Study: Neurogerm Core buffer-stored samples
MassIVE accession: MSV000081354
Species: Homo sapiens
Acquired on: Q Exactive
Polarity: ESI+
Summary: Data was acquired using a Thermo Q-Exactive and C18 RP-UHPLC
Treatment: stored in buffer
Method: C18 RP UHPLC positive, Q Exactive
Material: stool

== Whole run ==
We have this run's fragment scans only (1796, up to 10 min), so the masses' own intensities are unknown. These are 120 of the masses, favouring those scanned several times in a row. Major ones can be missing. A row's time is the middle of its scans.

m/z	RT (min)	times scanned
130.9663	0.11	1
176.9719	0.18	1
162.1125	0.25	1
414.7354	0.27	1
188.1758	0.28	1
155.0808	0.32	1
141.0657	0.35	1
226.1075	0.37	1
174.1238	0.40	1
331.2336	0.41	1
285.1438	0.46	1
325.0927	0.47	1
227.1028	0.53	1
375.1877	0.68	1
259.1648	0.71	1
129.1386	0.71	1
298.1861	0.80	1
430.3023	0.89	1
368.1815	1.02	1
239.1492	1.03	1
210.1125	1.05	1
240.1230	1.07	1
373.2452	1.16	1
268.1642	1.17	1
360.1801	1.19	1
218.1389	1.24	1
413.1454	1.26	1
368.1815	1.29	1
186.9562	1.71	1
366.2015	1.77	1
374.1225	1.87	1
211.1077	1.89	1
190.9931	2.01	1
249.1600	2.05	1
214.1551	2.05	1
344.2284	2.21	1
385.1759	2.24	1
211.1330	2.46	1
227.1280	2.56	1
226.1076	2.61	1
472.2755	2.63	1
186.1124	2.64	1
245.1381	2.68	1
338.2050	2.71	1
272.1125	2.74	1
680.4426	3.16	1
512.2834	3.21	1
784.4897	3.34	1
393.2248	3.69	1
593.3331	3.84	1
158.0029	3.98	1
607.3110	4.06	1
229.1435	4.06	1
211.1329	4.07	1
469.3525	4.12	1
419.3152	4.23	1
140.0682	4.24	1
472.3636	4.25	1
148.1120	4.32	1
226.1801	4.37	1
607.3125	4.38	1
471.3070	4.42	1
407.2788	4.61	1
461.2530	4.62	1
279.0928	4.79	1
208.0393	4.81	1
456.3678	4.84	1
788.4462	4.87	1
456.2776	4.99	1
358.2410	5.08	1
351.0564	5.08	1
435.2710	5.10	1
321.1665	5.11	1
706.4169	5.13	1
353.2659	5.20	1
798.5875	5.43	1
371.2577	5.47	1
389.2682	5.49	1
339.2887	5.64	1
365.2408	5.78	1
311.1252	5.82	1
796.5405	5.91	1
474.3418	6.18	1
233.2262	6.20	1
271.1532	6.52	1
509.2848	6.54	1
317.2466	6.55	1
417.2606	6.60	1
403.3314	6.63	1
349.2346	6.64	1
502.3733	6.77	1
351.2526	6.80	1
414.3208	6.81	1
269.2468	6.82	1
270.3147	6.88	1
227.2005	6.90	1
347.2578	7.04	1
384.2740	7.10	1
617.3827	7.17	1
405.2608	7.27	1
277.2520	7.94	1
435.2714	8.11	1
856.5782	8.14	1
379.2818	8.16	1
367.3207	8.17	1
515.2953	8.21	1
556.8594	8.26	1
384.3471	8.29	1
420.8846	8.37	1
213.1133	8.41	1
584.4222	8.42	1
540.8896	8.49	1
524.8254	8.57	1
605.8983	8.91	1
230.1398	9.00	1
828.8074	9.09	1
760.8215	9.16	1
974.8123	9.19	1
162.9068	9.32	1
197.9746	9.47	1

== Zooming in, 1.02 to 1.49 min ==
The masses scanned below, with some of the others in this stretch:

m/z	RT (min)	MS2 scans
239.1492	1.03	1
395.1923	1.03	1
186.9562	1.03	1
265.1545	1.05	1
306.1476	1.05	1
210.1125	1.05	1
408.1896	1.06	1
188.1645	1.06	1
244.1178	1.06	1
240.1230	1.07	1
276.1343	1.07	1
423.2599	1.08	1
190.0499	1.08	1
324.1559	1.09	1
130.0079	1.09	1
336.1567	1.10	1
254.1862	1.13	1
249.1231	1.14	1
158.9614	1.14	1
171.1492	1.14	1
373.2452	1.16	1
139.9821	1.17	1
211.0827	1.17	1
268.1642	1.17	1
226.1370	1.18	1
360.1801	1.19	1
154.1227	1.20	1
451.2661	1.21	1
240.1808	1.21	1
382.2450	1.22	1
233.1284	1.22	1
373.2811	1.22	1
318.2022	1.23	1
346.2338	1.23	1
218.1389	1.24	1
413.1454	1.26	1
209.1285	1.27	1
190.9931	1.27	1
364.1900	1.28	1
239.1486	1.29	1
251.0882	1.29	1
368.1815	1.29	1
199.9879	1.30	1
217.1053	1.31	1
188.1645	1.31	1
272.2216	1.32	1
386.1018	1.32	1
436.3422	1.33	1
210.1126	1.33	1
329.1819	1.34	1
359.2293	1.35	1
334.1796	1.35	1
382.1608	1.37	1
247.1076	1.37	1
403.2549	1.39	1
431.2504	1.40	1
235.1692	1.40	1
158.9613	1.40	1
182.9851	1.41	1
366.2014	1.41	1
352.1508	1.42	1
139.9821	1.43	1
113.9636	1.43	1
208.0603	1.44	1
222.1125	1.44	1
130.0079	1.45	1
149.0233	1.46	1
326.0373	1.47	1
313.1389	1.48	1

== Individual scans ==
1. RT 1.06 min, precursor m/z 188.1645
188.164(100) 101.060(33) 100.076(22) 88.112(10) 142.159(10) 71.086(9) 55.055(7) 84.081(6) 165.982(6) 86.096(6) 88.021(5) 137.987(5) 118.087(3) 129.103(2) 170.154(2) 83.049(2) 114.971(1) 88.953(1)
C10H22NO2+; most likely C10H21NO2 as [M+H]+. No structure assigned. (p = 0.89).
Fragment ions:
  55.055 C4H7+
  71.086 C5H11+
  83.049 C5H7O+
  84.081 C5H10N+
  86.096 C5H12N+
  88.112 C5H14N+
  100.076 C5H10NO+ (C5H12O lost)
  101.060 C5H9O2+ (C5H13N lost)
  118.087 C5H12NO2+ (C5H10 lost)
  142.159 C9H20N+ (CH2O2 lost)
  170.154 C10H20NO+ (H2O lost)
  188.164 C10H22NO2+ precursor
Chance of each structure for C10H21NO2 [M+H]+:
  5% 5-(pentan-2-ylamino)pentanoic acid, CCCC(C)NCCCCC(=O)O
  5% 3-methyl-2-(pentan-2-ylamino)butanoic acid, CCCC(C)NC(C(=O)O)C(C)C
  90% not listed

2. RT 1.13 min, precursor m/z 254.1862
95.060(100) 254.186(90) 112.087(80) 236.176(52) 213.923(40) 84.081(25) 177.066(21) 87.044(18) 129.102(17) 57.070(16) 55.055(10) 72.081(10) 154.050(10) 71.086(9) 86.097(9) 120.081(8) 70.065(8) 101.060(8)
C13H24N3O2+; most likely C13H23N3O2 as [M+H]+. No structure assigned. (p = 0.90).
Fragment ions:
  55.055 C4H7+
  57.070 C4H9+
  70.065 C4H8N+
  71.086 C5H11+
  72.081 C4H10N+
  84.081 C5H10N+
  86.097 C5H12N+
  87.044 C4H7O2+
  95.060 C5H7N2+
  101.060 C5H9O2+
  112.087 C5H10N3+
  120.081 C8H10N+
  129.102 C6H13N2O+
  236.176 C13H22N3O+ (H2O lost)
  254.186 C13H24N3O2+ precursor

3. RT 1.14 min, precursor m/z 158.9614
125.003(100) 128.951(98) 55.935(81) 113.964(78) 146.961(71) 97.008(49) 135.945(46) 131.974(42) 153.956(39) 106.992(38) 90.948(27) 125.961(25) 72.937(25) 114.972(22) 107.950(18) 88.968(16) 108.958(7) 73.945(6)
Reads as salt cluster ion. (p = 0.80)

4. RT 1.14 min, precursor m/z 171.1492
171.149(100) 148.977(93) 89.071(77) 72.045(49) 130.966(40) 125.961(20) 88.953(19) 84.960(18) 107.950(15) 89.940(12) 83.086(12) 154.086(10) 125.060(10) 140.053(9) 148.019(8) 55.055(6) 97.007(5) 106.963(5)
Tentative composition C9H19N2O+.

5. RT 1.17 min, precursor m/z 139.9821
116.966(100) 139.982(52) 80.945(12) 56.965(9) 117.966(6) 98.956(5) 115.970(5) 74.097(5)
Reads as inorganic or metal-containing ion. A better scan would help confirm this. (p = 0.78)

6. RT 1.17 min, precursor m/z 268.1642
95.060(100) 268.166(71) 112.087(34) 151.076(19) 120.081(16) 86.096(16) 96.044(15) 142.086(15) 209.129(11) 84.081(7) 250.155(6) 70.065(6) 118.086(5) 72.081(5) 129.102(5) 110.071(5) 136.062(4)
Tentative composition C13H22N3O3+. A better scan would help confirm this. (p = 0.76).
Fragment ions:
  70.065 C4H8N+
  72.081 C4H10N+
  84.081 C5H10N+
  86.096 C5H12N+
  95.060 C5H7N2+
  96.044 C5H6NO+
  110.071 C5H8N3+
  112.087 C5H10N3+
  118.086 C5H12NO2+
  120.081 C8H10N+
  129.102 C6H13N2O+
  142.086 C7H12NO2+
  151.076 C9H11O2+
  209.129 C11H17N2O2+ (C2H5NO lost)
  250.155 C13H20N3O2+ (H2O lost)
  268.166 C13H22N3O3+ precursor

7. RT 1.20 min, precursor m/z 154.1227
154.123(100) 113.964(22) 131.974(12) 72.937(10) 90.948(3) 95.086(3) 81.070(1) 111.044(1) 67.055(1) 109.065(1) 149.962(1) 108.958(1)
Reads as inorganic or metal-containing ion. (p = 0.80)

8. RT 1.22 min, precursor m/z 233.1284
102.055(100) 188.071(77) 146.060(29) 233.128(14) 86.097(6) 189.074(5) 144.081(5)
Likely 2-(dimethylamino)-3-(1H-indol-3-yl)propanoic acid, CN(C)C(Cc1c[nH]c2ccccc12)C(=O)O (C13H16N2O2, [M+H]+). (p = 0.78).
Fragment ions:
  86.097 C5H12N+
  102.055 C4H8NO2+
  144.081 C10H10N+ (C3H7NO2 lost)
  146.060 C9H8NO+ (C4H9NO lost)
  188.071 C11H10NO2+ (C2H7N lost)
  233.128 C13H17N2O2+ precursor
Chance of each structure for C13H16N2O2 [M+H]+:
  78% 2-(dimethylamino)-3-(1H-indol-3-yl)propanoic acid, CN(C)C(Cc1c[nH]c2ccccc12)C(=O)O
  22% not listed

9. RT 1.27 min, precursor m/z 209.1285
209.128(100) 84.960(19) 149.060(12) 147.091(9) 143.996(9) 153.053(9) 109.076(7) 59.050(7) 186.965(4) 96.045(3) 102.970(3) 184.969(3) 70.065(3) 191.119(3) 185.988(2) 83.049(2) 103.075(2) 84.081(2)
Tentative composition C11H17N2O2+. A better scan would help confirm this. (p = 0.90).
Fragment ions:
  59.050 C3H7O+
  70.065 C4H8N+
  83.049 C5H7O+
  84.081 C5H10N+
  96.045 C5H6NO+
  103.075 C5H11O2+
  109.076 C6H9N2+
  147.091 C9H11N2+ (C2H6O2 lost)
  149.060 C9H9O2+ (C2H8N2 lost)
  191.119 C11H15N2O+ (H2O lost)
  209.128 C11H17N2O2+ precursor

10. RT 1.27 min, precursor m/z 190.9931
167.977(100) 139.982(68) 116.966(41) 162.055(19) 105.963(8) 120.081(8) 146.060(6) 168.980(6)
Reads as inorganic or metal-containing ion. (p = 0.80)

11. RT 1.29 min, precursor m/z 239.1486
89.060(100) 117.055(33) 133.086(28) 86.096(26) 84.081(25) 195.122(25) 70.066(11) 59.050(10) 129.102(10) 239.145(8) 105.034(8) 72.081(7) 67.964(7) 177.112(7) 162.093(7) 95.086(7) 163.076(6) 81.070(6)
Low-mass fragments fit 89.060 C4H9O2+, 86.096 C5H12N+, 84.081 C5H10N+, 72.081 C4H10N+, 70.066 C4H8N+, 59.050 C3H7O+. No formula scored well. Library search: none.

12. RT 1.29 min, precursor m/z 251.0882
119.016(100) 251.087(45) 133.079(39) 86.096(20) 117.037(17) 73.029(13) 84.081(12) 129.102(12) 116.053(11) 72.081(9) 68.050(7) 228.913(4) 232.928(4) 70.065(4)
Low-mass fragments fit 73.029 C3H5O2+. Formula candidates: C9H19N2O2S2+, score 0.46. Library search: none.

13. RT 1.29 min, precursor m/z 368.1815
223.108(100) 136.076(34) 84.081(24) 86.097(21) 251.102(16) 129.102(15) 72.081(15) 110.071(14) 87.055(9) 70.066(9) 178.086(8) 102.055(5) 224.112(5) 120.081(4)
Tentatively Ser-Tyr-Val, CC(C)C(NC(=O)C(Cc1ccc(O)cc1)NC(=O)C(N)CO)C(=O)O or a related isomer (C17H25N3O6, [M+H]+). (p = 0.67).
Fragment ions:
  70.066 C4H8N+
  72.081 C4H10N+
  84.081 C5H10N+
  86.097 C5H12N+
  87.055 C3H7N2O+
  102.055 C4H8NO2+
  110.071 C5H8N3+
  120.081 C8H10N+
  129.102 C6H13N2O+
  136.076 C8H10NO+
  178.086 C10H12NO2+
  223.108 C11H15N2O3+
  251.102 C12H15N2O4+

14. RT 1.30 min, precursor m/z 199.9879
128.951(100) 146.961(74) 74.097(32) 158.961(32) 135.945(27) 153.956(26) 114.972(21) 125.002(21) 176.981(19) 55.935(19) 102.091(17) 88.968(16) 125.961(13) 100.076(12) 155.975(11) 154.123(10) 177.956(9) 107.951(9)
Reads as inorganic or metal-containing ion. (p = 0.80)

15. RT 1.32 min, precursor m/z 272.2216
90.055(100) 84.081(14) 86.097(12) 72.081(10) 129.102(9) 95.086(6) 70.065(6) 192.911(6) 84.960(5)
C15H30NO3+; most likely C15H29NO3 as [M+H]+. No structure assigned. (p = 0.98).
Fragment ions:
  70.065 C4H8N+
  72.081 C4H10N+
  84.081 C5H10N+
  86.097 C5H12N+
  90.055 C3H8NO2+
  95.086 C7H11+
Chance of each structure for C15H29NO3 [M+H]+:
  21% 2-(dodecanoylamino)propanoic acid, CCCCCCCCCCCC(=O)NC(C)C(=O)O
  5% N-Dodecanoyl-N-methylglycine, CCCCCCCCCCCC(=O)N(C)CC(=O)O
  74% not listed

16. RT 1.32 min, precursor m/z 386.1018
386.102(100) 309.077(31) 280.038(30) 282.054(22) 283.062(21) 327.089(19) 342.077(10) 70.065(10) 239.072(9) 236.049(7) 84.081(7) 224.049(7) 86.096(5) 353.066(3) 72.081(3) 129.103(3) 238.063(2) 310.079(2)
Precursor loses C6H10O5 to 224.049. Formula candidates: C23H16NO5+, score 0.67; C15H20N3O7S+, score 0.33. Assuming C23H16NO5+: assigned product ions: 342.077 C21H12NO4+, 309.077 C18H13O5+. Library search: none.

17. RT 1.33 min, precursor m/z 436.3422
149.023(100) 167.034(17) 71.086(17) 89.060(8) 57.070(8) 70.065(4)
C26H46NO4+; most likely C26H42O4 as [M+NH4]+. No structure assigned. (p = 0.91). Class: Benzene and substituted derivatives.
Fragment ions:
  57.070 C4H9+
  71.086 C5H11+
  149.023 C8H5O3+
  167.034 C8H7O4+
Chance of each structure for C26H42O4 [M+NH4]+:
  11% Dinonyl phthalate, CCCCCCCCCOC(=O)c1ccccc1C(=O)OCCCCCCCCC
  5% Octyl decyl phthalate, CCCCCCCCCCOC(=O)c1ccccc1C(=O)OCCCCCCCC
  4% 1-O-heptyl 2-O-undecyl benzene-1,2-dicarboxylate, CCCCCCCCCCCOC(=O)c1ccccc1C(=O)OCCCCCCC
  3% bis(2-ethylheptyl) benzene-1,2-dicarboxylate, CCCCCC(CC)COC(=O)c1ccccc1C(=O)OCC(CC)CCCCC
  77% not listed

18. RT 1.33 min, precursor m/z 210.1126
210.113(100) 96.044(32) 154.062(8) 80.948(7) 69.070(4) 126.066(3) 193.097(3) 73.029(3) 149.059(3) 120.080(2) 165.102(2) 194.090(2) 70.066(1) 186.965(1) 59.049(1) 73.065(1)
Composition C11H16NO3+; not identified further. A better scan would help confirm this. (p = 0.97).
Fragment ions:
  59.049 C3H7O+
  69.070 C5H9+
  70.066 C4H8N+
  73.029 C3H5O2+
  73.065 C4H9O+
  96.044 C5H6NO+
  120.080 C8H10N+ (C3H6O3 lost)
  149.059 C9H9O2+ (C2H7NO lost)
  154.062 C8H10O3+•
  210.113 C11H16NO3+ precursor

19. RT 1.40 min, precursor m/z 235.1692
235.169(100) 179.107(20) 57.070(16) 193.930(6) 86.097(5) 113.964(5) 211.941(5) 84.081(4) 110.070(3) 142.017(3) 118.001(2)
Precursor loses C4H8 to 179.107. Low-mass fragments fit 86.097 C5H12N+, 84.081 C5H10N+, 57.070 C4H9+. No formula scored well. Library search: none.

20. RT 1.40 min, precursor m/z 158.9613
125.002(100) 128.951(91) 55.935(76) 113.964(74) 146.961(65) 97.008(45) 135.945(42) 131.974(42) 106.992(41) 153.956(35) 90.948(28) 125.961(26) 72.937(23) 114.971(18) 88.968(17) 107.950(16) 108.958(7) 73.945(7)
Reads as salt cluster ion. (p = 0.80)

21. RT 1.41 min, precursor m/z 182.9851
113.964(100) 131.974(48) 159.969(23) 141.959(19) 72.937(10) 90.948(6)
Reads as inorganic or metal-containing ion. (p = 0.80)

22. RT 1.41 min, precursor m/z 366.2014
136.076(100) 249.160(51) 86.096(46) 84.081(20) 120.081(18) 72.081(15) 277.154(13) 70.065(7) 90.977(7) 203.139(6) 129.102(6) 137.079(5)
Tentatively Tyr-Leu-Ala, CC(C)CC(NC(=O)C(N)Cc1ccc(O)cc1)C(=O)NC(C)C(=O)O or a related isomer (C18H27N3O5, [M+H]+). (p = 0.52).
Fragment ions:
  70.065 C4H8N+
  72.081 C4H10N+
  84.081 C5H10N+
  86.096 C5H12N+
  120.081 C8H10N+
  129.102 C6H13N2O+
  136.076 C8H10NO+
  203.139 C9H19N2O3+
  249.160 C14H21N2O2+
  277.154 C15H21N2O3+ (C3H7NO2 lost)
Chance of each structure for C18H27N3O5 [M+H]+:
  8% Tyr-Leu-Ala, CC(C)CC(NC(=O)C(N)Cc1ccc(O)cc1)C(=O)NC(C)C(=O)O
  3% Tyr-Ile-Ala, CCC(C)C(NC(=O)C(N)Cc1ccc(O)cc1)C(=O)NC(C)C(=O)O
  89% not listed

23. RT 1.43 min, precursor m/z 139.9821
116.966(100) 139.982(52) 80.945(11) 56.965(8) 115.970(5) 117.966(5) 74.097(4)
Reads as inorganic or metal-containing ion. A better scan would help confirm this. (p = 0.78)

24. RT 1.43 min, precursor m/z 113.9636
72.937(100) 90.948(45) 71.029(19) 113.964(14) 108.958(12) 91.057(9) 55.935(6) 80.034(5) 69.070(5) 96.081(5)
Probably not a sample metabolite as such: iron adduct ion, FeC2H4NO+. (p = 0.97)

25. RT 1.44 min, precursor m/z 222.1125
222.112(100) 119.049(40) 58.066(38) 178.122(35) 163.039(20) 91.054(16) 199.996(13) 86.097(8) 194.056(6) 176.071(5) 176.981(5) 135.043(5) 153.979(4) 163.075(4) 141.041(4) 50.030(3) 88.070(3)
Tentative composition C12H16NO3+. (p = 0.77).
Fragment ions:
  58.066 C3H8N+
  86.097 C5H12N+
  91.054 C7H7+
  119.049 C8H7O+
  135.043 C8H7O2+ (C4H9NO lost)
  163.039 C9H7O3+ (C3H9N lost)
  163.075 C10H11O2+ (C2H5NO lost)
  176.071 C10H10NO2+ (C2H6O lost)
  178.122 C11H16NO+ (CO2 lost)
  222.112 C12H16NO3+ precursor

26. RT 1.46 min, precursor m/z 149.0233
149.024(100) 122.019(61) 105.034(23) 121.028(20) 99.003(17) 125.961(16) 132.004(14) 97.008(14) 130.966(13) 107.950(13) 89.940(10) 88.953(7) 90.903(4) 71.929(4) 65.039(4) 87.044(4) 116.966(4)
Tentative composition C8H5O3+. This spectrum alone may not be enough to confirm it.

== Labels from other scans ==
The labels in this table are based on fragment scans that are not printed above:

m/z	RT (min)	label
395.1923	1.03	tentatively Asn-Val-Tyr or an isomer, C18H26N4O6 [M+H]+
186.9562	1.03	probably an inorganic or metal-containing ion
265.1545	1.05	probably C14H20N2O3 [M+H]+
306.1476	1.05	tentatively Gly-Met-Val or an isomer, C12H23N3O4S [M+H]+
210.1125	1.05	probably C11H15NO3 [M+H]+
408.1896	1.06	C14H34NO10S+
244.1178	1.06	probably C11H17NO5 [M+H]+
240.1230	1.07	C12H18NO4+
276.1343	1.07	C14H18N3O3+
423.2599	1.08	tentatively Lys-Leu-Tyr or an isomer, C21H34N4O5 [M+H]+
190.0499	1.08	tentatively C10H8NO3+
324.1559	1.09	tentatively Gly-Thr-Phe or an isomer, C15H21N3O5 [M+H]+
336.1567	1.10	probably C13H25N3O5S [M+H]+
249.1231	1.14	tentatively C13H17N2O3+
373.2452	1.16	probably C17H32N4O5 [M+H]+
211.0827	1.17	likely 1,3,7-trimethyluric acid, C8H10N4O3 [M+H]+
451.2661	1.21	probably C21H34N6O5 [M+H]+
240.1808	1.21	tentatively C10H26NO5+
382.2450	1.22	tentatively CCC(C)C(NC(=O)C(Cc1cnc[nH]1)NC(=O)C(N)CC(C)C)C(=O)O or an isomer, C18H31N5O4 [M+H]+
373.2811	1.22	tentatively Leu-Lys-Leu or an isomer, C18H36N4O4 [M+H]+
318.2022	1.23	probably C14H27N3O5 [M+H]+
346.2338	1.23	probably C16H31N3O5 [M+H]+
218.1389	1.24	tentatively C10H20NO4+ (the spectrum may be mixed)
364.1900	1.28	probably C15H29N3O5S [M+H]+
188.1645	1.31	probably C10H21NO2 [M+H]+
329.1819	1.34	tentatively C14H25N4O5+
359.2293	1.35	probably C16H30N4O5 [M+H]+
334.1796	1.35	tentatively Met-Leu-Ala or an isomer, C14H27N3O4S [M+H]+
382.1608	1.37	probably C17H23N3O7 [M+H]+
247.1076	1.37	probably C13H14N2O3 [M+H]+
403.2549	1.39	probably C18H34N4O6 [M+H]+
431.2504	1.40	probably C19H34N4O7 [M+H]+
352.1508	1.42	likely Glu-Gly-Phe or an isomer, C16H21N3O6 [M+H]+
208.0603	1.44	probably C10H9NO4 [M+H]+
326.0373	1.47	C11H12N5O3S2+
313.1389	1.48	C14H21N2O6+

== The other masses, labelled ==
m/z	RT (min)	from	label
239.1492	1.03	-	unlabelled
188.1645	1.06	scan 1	probably C10H21NO2 [M+H]+
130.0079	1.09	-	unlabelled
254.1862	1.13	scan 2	probably C13H23N3O2 [M+H]+
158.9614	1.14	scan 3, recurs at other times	probably a salt cluster ion (perhaps background, or a peak's tail)
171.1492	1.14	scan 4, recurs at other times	tentatively C9H19N2O+ (perhaps background, or a peak's tail)
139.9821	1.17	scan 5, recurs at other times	probably an inorganic or metal-containing ion (perhaps background, or a peak's tail)
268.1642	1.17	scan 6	tentatively C13H22N3O3+
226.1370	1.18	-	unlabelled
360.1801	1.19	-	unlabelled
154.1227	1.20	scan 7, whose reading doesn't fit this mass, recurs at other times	unlabelled (perhaps background, or a peak's tail)
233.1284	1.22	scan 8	likely 2-(dimethylamino)-3-(1H-indol-3-yl)propanoic acid, C13H16N2O2 [M+H]+
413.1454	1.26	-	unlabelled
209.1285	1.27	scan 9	tentatively C11H17N2O2+
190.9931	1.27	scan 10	probably an inorganic or metal-containing ion
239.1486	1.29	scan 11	unlabelled
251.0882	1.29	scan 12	unlabelled
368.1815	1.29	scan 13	tentatively Ser-Tyr-Val or an isomer, C17H25N3O6 [M+H]+
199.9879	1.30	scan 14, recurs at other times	probably an inorganic or metal-containing ion (perhaps background, or a peak's tail)
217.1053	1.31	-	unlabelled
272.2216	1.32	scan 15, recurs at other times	probably C15H29NO3 [M+H]+ (perhaps background, or a peak's tail)
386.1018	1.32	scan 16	unlabelled
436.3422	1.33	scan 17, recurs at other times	probably C26H42O4 [M+NH4]+ (perhaps background, or a peak's tail)
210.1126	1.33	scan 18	probably C11H16NO3+
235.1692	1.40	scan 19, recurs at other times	unlabelled (perhaps background, or a peak's tail)
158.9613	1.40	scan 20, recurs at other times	probably a salt cluster ion (perhaps background, or a peak's tail)
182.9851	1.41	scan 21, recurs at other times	probably an inorganic or metal-containing ion (perhaps background, or a peak's tail)
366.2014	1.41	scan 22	tentatively Tyr-Leu-Ala or an isomer, C18H27N3O5 [M+H]+
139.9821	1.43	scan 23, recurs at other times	probably an inorganic or metal-containing ion (perhaps background, or a peak's tail)
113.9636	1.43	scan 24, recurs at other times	probably an iron adduct ion (perhaps background, or a peak's tail)
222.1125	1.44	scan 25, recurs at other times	tentatively C12H16NO3+ (perhaps background, or a peak's tail)
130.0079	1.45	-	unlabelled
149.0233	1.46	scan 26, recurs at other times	tentatively C8H5O3+ (perhaps background, or a peak's tail)